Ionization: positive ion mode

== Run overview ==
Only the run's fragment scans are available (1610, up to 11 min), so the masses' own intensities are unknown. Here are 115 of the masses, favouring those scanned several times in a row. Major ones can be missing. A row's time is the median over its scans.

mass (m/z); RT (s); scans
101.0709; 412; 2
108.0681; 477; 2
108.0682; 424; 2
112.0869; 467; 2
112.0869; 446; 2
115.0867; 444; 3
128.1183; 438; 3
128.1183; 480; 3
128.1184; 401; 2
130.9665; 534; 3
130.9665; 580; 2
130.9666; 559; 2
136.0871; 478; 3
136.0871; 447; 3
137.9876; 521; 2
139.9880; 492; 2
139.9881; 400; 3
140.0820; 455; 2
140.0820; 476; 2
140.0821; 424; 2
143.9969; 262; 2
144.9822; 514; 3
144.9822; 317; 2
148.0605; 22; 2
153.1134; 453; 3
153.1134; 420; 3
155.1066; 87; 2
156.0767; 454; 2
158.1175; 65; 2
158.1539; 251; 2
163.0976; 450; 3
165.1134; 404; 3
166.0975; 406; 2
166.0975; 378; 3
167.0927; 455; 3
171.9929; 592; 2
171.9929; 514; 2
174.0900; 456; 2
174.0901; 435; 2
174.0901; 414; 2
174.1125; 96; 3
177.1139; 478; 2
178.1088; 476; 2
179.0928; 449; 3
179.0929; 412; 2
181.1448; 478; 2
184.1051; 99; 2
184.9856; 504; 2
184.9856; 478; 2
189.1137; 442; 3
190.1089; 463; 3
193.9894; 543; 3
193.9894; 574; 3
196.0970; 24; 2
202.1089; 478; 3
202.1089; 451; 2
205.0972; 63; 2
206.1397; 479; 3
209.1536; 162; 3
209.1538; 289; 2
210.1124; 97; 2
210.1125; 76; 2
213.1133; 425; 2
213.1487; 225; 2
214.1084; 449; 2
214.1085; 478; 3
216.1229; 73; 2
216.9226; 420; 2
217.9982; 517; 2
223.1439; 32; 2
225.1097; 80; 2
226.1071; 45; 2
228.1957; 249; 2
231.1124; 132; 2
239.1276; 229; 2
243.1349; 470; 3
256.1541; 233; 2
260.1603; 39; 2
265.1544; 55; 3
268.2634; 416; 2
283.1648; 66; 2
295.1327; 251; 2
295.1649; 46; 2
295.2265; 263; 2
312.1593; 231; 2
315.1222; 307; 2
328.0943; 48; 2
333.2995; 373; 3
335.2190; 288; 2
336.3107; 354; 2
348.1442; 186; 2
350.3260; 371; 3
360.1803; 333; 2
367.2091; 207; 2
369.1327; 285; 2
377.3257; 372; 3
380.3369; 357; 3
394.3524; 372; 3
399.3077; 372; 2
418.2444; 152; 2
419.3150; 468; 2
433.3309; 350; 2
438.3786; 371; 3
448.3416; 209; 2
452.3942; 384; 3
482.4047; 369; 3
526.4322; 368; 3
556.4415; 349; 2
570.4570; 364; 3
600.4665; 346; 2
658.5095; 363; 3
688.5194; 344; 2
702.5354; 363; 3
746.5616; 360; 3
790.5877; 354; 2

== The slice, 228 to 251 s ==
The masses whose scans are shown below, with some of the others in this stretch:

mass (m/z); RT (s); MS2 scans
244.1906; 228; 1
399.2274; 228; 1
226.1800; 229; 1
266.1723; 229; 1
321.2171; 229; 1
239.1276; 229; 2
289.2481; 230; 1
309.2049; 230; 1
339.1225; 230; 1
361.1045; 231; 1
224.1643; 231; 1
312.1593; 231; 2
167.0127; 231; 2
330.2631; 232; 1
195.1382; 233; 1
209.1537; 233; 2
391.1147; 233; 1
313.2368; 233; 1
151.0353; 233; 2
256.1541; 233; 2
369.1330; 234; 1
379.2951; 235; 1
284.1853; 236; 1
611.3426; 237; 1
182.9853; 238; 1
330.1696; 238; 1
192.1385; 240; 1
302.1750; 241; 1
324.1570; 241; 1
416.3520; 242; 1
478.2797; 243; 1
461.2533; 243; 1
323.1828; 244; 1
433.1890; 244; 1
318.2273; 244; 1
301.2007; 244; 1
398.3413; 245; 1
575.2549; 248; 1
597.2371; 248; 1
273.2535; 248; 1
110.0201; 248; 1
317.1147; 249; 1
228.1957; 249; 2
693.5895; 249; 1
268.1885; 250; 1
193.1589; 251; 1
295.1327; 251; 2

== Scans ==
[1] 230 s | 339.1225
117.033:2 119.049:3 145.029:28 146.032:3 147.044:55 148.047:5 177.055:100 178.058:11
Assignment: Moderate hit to Demethoxycurcumin, COc1cc(C=CC(=O)CC(=O)C=Cc2ccc(O)cc2)ccc1O; C20H18O5 as [M+H]+. The formula is firmer than the structure.
Peak formulas, by exact mass: 117.033 = C8H5O+; 119.049 = C8H7O+; 145.029 = C9H5O2+; 147.044 = C9H7O2+; 177.055 = C10H9O3+

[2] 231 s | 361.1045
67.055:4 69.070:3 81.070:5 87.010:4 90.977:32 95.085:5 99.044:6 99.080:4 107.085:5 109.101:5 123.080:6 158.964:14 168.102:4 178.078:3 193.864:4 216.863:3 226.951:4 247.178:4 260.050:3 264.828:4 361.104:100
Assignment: Comes out with scan 1, and the two masses fit one molecule, C20H18O5, as [M+H]+ there and [M+Na]+ here. The ion is then C20H18NaO5+.

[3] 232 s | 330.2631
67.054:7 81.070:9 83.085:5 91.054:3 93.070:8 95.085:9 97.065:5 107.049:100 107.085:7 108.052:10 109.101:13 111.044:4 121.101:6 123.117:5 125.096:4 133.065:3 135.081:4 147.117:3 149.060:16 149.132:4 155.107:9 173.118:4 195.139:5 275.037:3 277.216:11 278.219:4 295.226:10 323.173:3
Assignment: Best ion formula, uncertain: C18H36NO4+. (p = 0.68).
Peak formulas, by exact mass: 67.054 = C5H7+; 81.070 = C6H9+; 83.085 = C6H11+; 93.070 = C7H9+; 95.085 = C7H11+; 97.065 = C6H9O+; 107.049 = C7H7O+; 107.085 = C8H11+; 109.101 = C8H13+; 111.044 = C6H7O2+; 121.101 = C9H13+; 123.117 = C9H15+; 135.081 = C9H11O+; 149.060 = C9H9O2+; 149.132 = C11H17+; 155.107 = C9H15O2+; 173.118 = C9H17O3+; 277.216 = C18H29O2+ (loss of 2 H2O + NH3); 295.226 = C18H31O3+ (loss of H2O + NH3)

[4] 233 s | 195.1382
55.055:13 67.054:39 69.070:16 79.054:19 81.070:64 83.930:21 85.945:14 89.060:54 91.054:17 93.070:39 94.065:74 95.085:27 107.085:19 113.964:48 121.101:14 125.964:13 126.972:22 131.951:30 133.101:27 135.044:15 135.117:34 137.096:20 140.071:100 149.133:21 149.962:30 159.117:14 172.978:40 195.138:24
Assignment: Ion formula C12H19O2+; adduct and structure open. (p = 0.99).
Peak formulas, by exact mass: 55.055 = C4H7+; 67.054 = C5H7+; 69.070 = C5H9+; 79.054 = C6H7+; 81.070 = C6H9+; 91.054 = C7H7+; 93.070 = C7H9+; 95.085 = C7H11+; 107.085 = C8H11+ (loss of C4H8O2); 121.101 = C9H13+ (loss of C3H6O2); 133.101 = C10H13+ (loss of C2H6O2); 135.117 = C10H15+ (loss of C2H4O2); 137.096 = C9H13O+ (loss of C3H6O); 149.133 = C11H17+ (loss of CH2O2); 159.117 = C12H15+ (loss of 2 H2O); 195.138 = precursor

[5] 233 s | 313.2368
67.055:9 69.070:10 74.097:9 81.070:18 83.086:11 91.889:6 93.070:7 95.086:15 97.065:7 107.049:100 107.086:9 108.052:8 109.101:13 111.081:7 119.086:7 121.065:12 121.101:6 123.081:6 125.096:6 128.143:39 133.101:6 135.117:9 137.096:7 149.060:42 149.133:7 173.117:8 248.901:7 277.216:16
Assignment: Likely formula C18H32O4 ([M+H]+, ion C18H33O4+). (p = 0.76).
Peak formulas, by exact mass: 67.055 = C5H7+; 69.070 = C5H9+; 81.070 = C6H9+; 83.086 = C6H11+; 93.070 = C7H9+; 95.086 = C7H11+; 97.065 = C6H9O+; 107.049 = C7H7O+; 107.086 = C8H11+; 109.101 = C8H13+; 111.081 = C7H11O+; 119.086 = C9H11+; 121.065 = C8H9O+; 121.101 = C9H13+; 123.081 = C8H11O+; 125.096 = C8H13O+; 133.101 = C10H13+; 135.117 = C10H15+; 137.096 = C9H13O+; 149.060 = C9H9O2+; 149.133 = C11H17+; 173.117 = C9H17O3+; 277.216 = C18H29O2+ (loss of 2 H2O)

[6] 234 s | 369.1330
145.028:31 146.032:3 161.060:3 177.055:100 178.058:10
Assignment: Tentatively curcumin, COc1cc(C=CC(=O)CC(=O)C=Cc2ccc(O)c(OC)c2)ccc1O (C21H20O6, [M+H]+). (p = 0.69).
Structure candidates for C21H20O6 [M+H]+, most likely first: curcumin, COc1cc(C=CC(=O)CC(=O)C=Cc2ccc(O)c(OC)c2)ccc1O, p=0.69; COc1ccc(C=CC(=O)CC(=O)C=Cc2cccc(O)c2OC)cc1O, p=0.03; other, p=0.28
Peak formulas, by exact mass: 145.028 = C9H5O2+; 177.055 = C10H9O3+

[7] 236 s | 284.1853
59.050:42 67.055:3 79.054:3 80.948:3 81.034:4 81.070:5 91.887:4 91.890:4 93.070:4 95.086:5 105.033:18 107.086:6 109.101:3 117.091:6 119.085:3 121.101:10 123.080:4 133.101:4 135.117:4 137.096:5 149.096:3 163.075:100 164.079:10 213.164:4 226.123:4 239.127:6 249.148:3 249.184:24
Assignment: Likely formula C15H22O4 ([M+NH4]+, ion C15H26NO4+). Much of the strong signal is not assigned to this ion.

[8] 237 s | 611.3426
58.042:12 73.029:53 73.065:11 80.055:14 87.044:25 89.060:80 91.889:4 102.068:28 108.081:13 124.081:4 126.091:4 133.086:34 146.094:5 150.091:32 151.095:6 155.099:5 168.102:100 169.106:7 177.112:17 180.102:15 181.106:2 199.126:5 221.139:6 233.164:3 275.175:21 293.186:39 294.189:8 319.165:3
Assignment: Best ion formula, uncertain: C33H47N4O7+. (p = 0.82). Likely class: Tetrapyrroles and derivatives. A better scan would help confirm this.
Peak formulas, by exact mass: 73.029 = C3H5O2+; 73.065 = C4H9O+; 87.044 = C4H7O2+; 108.081 = C7H10N+; 126.091 = C7H12NO+; 150.091 = C9H12NO+; 168.102 = C9H14NO2+; 180.102 = C10H14NO2+; 275.175 = C16H23N2O2+; 293.186 = C16H25N2O3+

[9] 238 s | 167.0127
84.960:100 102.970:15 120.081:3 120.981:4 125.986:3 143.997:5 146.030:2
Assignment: Likely inorganic or metal-containing ion. (p = 0.80)

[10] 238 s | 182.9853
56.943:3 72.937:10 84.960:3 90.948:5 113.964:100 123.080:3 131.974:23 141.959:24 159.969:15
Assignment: Likely inorganic or metal-containing ion. (p = 0.80)

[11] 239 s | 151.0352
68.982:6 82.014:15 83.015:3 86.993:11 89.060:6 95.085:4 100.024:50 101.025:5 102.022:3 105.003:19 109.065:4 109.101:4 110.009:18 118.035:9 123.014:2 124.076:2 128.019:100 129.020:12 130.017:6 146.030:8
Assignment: Probably not a sample metabolite as such: magnesium adduct ion, MgC5H7N2O2+. (p = 0.79)

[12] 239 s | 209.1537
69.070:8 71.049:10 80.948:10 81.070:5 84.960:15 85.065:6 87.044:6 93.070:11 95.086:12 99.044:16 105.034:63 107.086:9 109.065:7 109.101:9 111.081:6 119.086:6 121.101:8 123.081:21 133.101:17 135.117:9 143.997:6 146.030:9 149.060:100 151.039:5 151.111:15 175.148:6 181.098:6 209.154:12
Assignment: Best ion formula, uncertain: C13H21O2+. Possibly formed in the source. (p = 0.67).
Peak formulas, by exact mass: 69.070 = C5H9+; 71.049 = C4H7O+; 81.070 = C6H9+; 85.065 = C5H9O+; 87.044 = C4H7O2+; 93.070 = C7H9+; 95.086 = C7H11+; 99.044 = C5H7O2+; 105.034 = C7H5O+; 107.086 = C8H11+; 109.065 = C7H9O+; 109.101 = C8H13+; 111.081 = C7H11O+ (loss of C6H10O); 119.086 = C9H11+ (loss of C4H10O2); 121.101 = C9H13+ (loss of C4H8O2); 123.081 = C8H11O+ (loss of C5H10O); 133.101 = C10H13+ (loss of C3H8O2); 135.117 = C10H15+ (loss of C3H6O2); 151.111 = C10H15O+ (loss of C3H6O); 209.154 = precursor

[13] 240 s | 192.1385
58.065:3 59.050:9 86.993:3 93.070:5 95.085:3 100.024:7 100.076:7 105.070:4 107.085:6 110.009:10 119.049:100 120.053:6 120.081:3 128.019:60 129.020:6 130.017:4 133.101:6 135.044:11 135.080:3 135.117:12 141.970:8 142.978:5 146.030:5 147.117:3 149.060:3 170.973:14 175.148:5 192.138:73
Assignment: Best ion formula, uncertain: C12H18NO+. (p = 0.64).
Peak formulas, by exact mass: 59.050 = C3H7O+; 93.070 = C7H9+ (loss of C5H9NO); 100.076 = C5H10NO+ (loss of C7H8); 105.070 = C8H9+ (loss of C4H9NO); 107.085 = C8H11+ (loss of C4H7NO); 119.049 = C8H7O+ (loss of C4H11N); 133.101 = C10H13+ (loss of C2H5NO); 135.117 = C10H15+ (loss of C2H3NO); 192.138 = precursor

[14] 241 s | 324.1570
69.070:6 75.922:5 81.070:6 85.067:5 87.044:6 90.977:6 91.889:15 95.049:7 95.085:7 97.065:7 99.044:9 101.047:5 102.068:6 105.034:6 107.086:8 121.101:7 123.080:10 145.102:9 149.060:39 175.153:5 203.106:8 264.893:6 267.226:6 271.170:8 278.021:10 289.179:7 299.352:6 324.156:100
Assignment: Best ion formula, uncertain: C18H23NNaO3+. A better scan would help confirm this. (p = 0.79).
Peak formulas, by exact mass: 69.070 = C5H9+; 81.070 = C6H9+; 87.044 = C4H7O2+; 95.049 = C6H7O+; 95.085 = C7H11+; 97.065 = C6H9O+; 99.044 = C5H7O2+; 105.034 = C7H5O+; 107.086 = C8H11+; 121.101 = C9H13+; 123.080 = C8H11O+; 145.102 = C11H13+; 149.060 = C9H9O2+; 203.106 = C13H15O2+; 271.170 = C18H23O2+ (loss of NNaO); 324.156 = precursor

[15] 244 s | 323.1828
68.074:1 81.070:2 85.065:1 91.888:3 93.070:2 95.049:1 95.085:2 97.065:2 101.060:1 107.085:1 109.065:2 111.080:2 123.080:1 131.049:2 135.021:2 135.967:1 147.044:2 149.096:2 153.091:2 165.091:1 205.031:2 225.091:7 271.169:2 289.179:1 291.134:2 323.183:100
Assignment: Likely formula C16H28O5 ([M+Na]+, ion C16H28NaO5+). This ion alone may not settle the call. (p = 0.89).
Peak formulas, by exact mass: 81.070 = C6H9+; 85.065 = C5H9O+; 93.070 = C7H9+; 95.049 = C6H7O+; 95.085 = C7H11+; 97.065 = C6H9O+; 101.060 = C5H9O2+; 107.085 = C8H11+; 109.065 = C7H9O+; 111.080 = C7H11O+; 123.080 = C8H11O+; 131.049 = C9H7O+; 147.044 = C9H7O2+; 149.096 = C10H13O+; 153.091 = C9H13O2+; 165.091 = C10H13O2+; 323.183 = precursor

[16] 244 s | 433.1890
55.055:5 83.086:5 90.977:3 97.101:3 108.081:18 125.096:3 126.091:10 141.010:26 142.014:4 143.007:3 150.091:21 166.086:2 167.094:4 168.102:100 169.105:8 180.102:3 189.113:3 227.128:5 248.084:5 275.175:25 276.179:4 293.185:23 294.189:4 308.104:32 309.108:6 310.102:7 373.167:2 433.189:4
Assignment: Formula candidates: C22H30N2O5P+, score 0.09. Small ions: 168.102 C9H14NO2+, 150.091 C9H12NO+, 126.091 C7H12NO+, 108.081 C7H10N+, 83.086 C6H11+.

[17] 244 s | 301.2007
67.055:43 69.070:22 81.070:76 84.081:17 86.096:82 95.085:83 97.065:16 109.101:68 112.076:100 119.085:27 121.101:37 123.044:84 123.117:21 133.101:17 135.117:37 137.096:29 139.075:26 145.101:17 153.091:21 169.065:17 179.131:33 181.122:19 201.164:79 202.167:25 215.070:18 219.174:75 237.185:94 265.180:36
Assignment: Comes out with scan 15, and the two masses fit one molecule, C16H28O5, as [M+Na]+ there and [M+H]+ here. Going by this scan only: Neutral losses: 2 H2O to 265.180, CH2O2 + H2O to 237.185. Small ions: 153.091 C9H13O2+, 139.075 C8H11O2+, 137.096 C9H13O+, 135.117 C10H15+, 123.117 C9H15+, 121.101 C9H13+, 112.076 C6H10NO+, 109.101 C8H13+, 97.065 C6H9O+, 95.085 C7H11+, 86.096 C5H12N+, 84.081 C5H10N+, 81.070 C6H9+, 69.070 C5H9+, 67.055 C5H7+.

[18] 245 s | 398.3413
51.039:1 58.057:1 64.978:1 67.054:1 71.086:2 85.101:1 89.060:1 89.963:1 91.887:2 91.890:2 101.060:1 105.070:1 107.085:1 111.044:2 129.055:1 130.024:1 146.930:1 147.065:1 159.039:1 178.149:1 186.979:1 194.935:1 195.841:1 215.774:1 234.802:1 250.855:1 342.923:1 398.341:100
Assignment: Best ion formula, uncertain: C27H44NO+. A better scan would help confirm this.

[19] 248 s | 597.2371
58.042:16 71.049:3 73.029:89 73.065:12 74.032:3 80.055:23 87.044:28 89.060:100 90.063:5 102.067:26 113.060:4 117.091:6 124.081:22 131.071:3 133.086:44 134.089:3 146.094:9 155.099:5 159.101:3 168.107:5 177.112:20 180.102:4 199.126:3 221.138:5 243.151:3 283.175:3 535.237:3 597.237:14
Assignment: [M+Na]+ of C33H35FN2O6, probably para-Hydroxyatorvastatin, CC(C)c1c(C(=O)Nc2ccc(O)cc2)c(-c2ccccc2)c(-c2ccc(F)cc2)n1CCC(O)CC(O)CC(=O)O. This ion alone may not settle the call. (p = 0.78).
Peak formulas, by exact mass: 73.029 = C3H5O2+; 73.065 = C4H9O+; 87.044 = C4H7O2+; 113.060 = C6H9O2+; 117.091 = C6H13O2+; 146.094 = C8H13NNa+; 597.237 = precursor

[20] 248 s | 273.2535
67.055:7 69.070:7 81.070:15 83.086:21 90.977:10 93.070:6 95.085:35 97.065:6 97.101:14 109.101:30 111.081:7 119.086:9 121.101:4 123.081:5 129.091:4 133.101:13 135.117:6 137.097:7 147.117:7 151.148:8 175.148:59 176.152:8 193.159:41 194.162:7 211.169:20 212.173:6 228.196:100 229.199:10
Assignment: Formula candidates: C15H33N2O2+, score 0.12. Neutral losses: C2H7N to 228.196. Small ions: 151.148 C11H19+, 109.101 C8H13+, 97.101 C7H13+, 95.085 C7H11+, 83.086 C6H11+, 81.070 C6H9+, 69.070 C5H9+, 67.055 C5H7+.

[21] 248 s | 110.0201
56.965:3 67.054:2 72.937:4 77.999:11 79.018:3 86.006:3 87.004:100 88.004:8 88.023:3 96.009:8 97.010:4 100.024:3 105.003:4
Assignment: Likely inorganic or metal-containing ion. A better scan would help confirm this. (p = 0.89)

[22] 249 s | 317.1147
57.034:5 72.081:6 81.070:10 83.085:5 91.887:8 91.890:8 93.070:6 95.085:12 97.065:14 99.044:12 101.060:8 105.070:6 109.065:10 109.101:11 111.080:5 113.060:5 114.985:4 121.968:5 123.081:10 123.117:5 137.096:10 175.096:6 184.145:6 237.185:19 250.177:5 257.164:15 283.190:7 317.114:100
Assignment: Best ion formula, uncertain: C16H22KO4+. This ion alone may not settle the call. (p = 0.63).
Peak formulas, by exact mass: 57.034 = C3H5O+; 81.070 = C6H9+; 83.085 = C6H11+; 93.070 = C7H9+; 95.085 = C7H11+; 97.065 = C6H9O+; 99.044 = C5H7O2+; 101.060 = C5H9O2+; 105.070 = C8H9+; 109.065 = C7H9O+; 109.101 = C8H13+; 111.080 = C7H11O+; 113.060 = C6H9O2+; 123.081 = C8H11O+; 123.117 = C9H15+; 137.096 = C9H13O+; 175.096 = C8H15O4+; 317.114 = precursor

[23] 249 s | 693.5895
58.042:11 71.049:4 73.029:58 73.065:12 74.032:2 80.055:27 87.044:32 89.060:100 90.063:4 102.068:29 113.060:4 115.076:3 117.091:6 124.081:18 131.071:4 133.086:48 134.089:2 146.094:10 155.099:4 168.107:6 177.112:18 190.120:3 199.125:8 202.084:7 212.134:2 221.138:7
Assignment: Small ions: 133.086 C6H13O3+, 117.091 C6H13O2+, 89.060 C4H9O2+, 87.044 C4H7O2+, 73.065 C4H9O+, 73.029 C3H5O2+.

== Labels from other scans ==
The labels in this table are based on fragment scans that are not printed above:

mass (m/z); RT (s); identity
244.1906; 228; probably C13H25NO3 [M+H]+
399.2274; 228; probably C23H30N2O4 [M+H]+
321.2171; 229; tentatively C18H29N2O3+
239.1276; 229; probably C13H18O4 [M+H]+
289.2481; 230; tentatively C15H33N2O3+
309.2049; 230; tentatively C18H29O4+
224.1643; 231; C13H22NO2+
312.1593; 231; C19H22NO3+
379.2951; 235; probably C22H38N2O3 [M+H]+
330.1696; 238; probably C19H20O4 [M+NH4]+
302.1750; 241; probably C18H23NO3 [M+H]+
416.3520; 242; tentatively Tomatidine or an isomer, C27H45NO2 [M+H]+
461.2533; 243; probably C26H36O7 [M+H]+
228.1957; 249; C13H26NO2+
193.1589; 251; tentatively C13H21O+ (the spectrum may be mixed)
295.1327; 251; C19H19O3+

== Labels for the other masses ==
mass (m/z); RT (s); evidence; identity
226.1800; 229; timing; probably [M+H-H2O]+ of the molecule that gives 244.1906 (C13H25NO3)
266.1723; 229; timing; probably [M+Na]+ of the molecule that gives 244.1906 (C13H25NO3)
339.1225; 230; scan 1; tentatively Demethoxycurcumin or an isomer, C20H18O5 [M+H]+
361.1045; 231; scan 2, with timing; probably [M+Na]+ of the molecule that gives 339.1225 (tentatively Demethoxycurcumin or an isomer)
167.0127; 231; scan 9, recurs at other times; probably an inorganic or metal-containing ion (perhaps background, or a peak's tail)
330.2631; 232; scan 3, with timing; probably [M+NH4]+ of the molecule that gives 313.2368 (C18H32O4)
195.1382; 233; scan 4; C12H19O2+
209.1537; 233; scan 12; tentatively C13H21O2+
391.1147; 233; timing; probably [M+Na]+ of the molecule that gives 369.1330 (tentatively curcumin)
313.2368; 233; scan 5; probably C18H32O4 [M+H]+
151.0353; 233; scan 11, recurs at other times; probably a magnesium adduct ion (perhaps background, or a peak's tail)
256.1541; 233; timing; probably [M+NH4]+ of the molecule that gives 239.1276 (C13H18O4)
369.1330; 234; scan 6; tentatively curcumin, C21H20O6 [M+H]+
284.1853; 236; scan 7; probably C15H22O4 [M+NH4]+ (the spectrum may be mixed)
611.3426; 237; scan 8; tentatively C33H47N4O7+
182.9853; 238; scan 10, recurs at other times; probably an inorganic or metal-containing ion (perhaps background, or a peak's tail)
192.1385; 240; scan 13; tentatively C12H18NO+
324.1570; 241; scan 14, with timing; probably [M+Na]+ of the molecule that gives 302.1750 (C18H23NO3)
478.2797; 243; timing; probably [M+NH4]+ of the molecule that gives 461.2533 (C26H36O7)
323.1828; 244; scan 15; probably C16H28O5 [M+Na]+
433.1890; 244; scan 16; unknown
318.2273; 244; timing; probably [M+NH4]+ of the molecule that gives 323.1828 (C16H28O5)
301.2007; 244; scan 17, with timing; probably [M+H]+ of the molecule that gives 323.1828 (C16H28O5)
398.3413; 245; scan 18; tentatively C27H44NO+
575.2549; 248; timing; probably [M+H]+ of the molecule that gives 597.2371 (likely para-Hydroxyatorvastatin)
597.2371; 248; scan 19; likely para-Hydroxyatorvastatin, C33H35FN2O6 [M+Na]+
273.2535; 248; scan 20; unknown
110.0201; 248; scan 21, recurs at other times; probably an inorganic or metal-containing ion (perhaps background, or a peak's tail)
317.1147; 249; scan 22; tentatively C16H22KO4+
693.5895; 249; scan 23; unknown
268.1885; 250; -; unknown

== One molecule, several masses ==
- At 228 s, 3 masses probably come from one molecule, C13H25NO3: 244.1906 [M+H]+, 266.1723 [M+Na]+ and 226.1800 [M+H-H2O]+.
- At 229 s, 2 masses probably come from one molecule, C13H18O4: 239.1276 [M+H]+ and 256.1541 [M+NH4]+.
- At 230 s, 2 masses probably come from one molecule, tentatively Demethoxycurcumin or an isomer (C20H18O5): 339.1225 [M+H]+ and 361.1045 [M+Na]+.
- At 233 s, 2 masses probably come from one molecule, C18H32O4: 313.2368 [M+H]+ and 330.2631 [M+NH4]+.
- At 234 s, 2 masses probably come from one molecule, tentatively curcumin (C21H20O6): 369.1330 [M+H]+ and 391.1147 [M+Na]+.
- At 241 s, 2 masses probably come from one molecule, C18H23NO3: 302.1750 [M+H]+ and 324.1570 [M+Na]+.
- At 243 s, 2 masses probably come from one molecule, C26H36O7: 461.2533 [M+H]+ and 478.2797 [M+NH4]+.
- At 244 s, 3 masses probably come from one molecule, C16H28O5: 323.1828 [M+Na]+, 301.2007 [M+H]+ and 318.2273 [M+NH4]+.
- At 248 s, 2 masses probably come from one molecule, likely para-Hydroxyatorvastatin (C33H35FN2O6): 597.2371 [M+Na]+ and 575.2549 [M+H]+.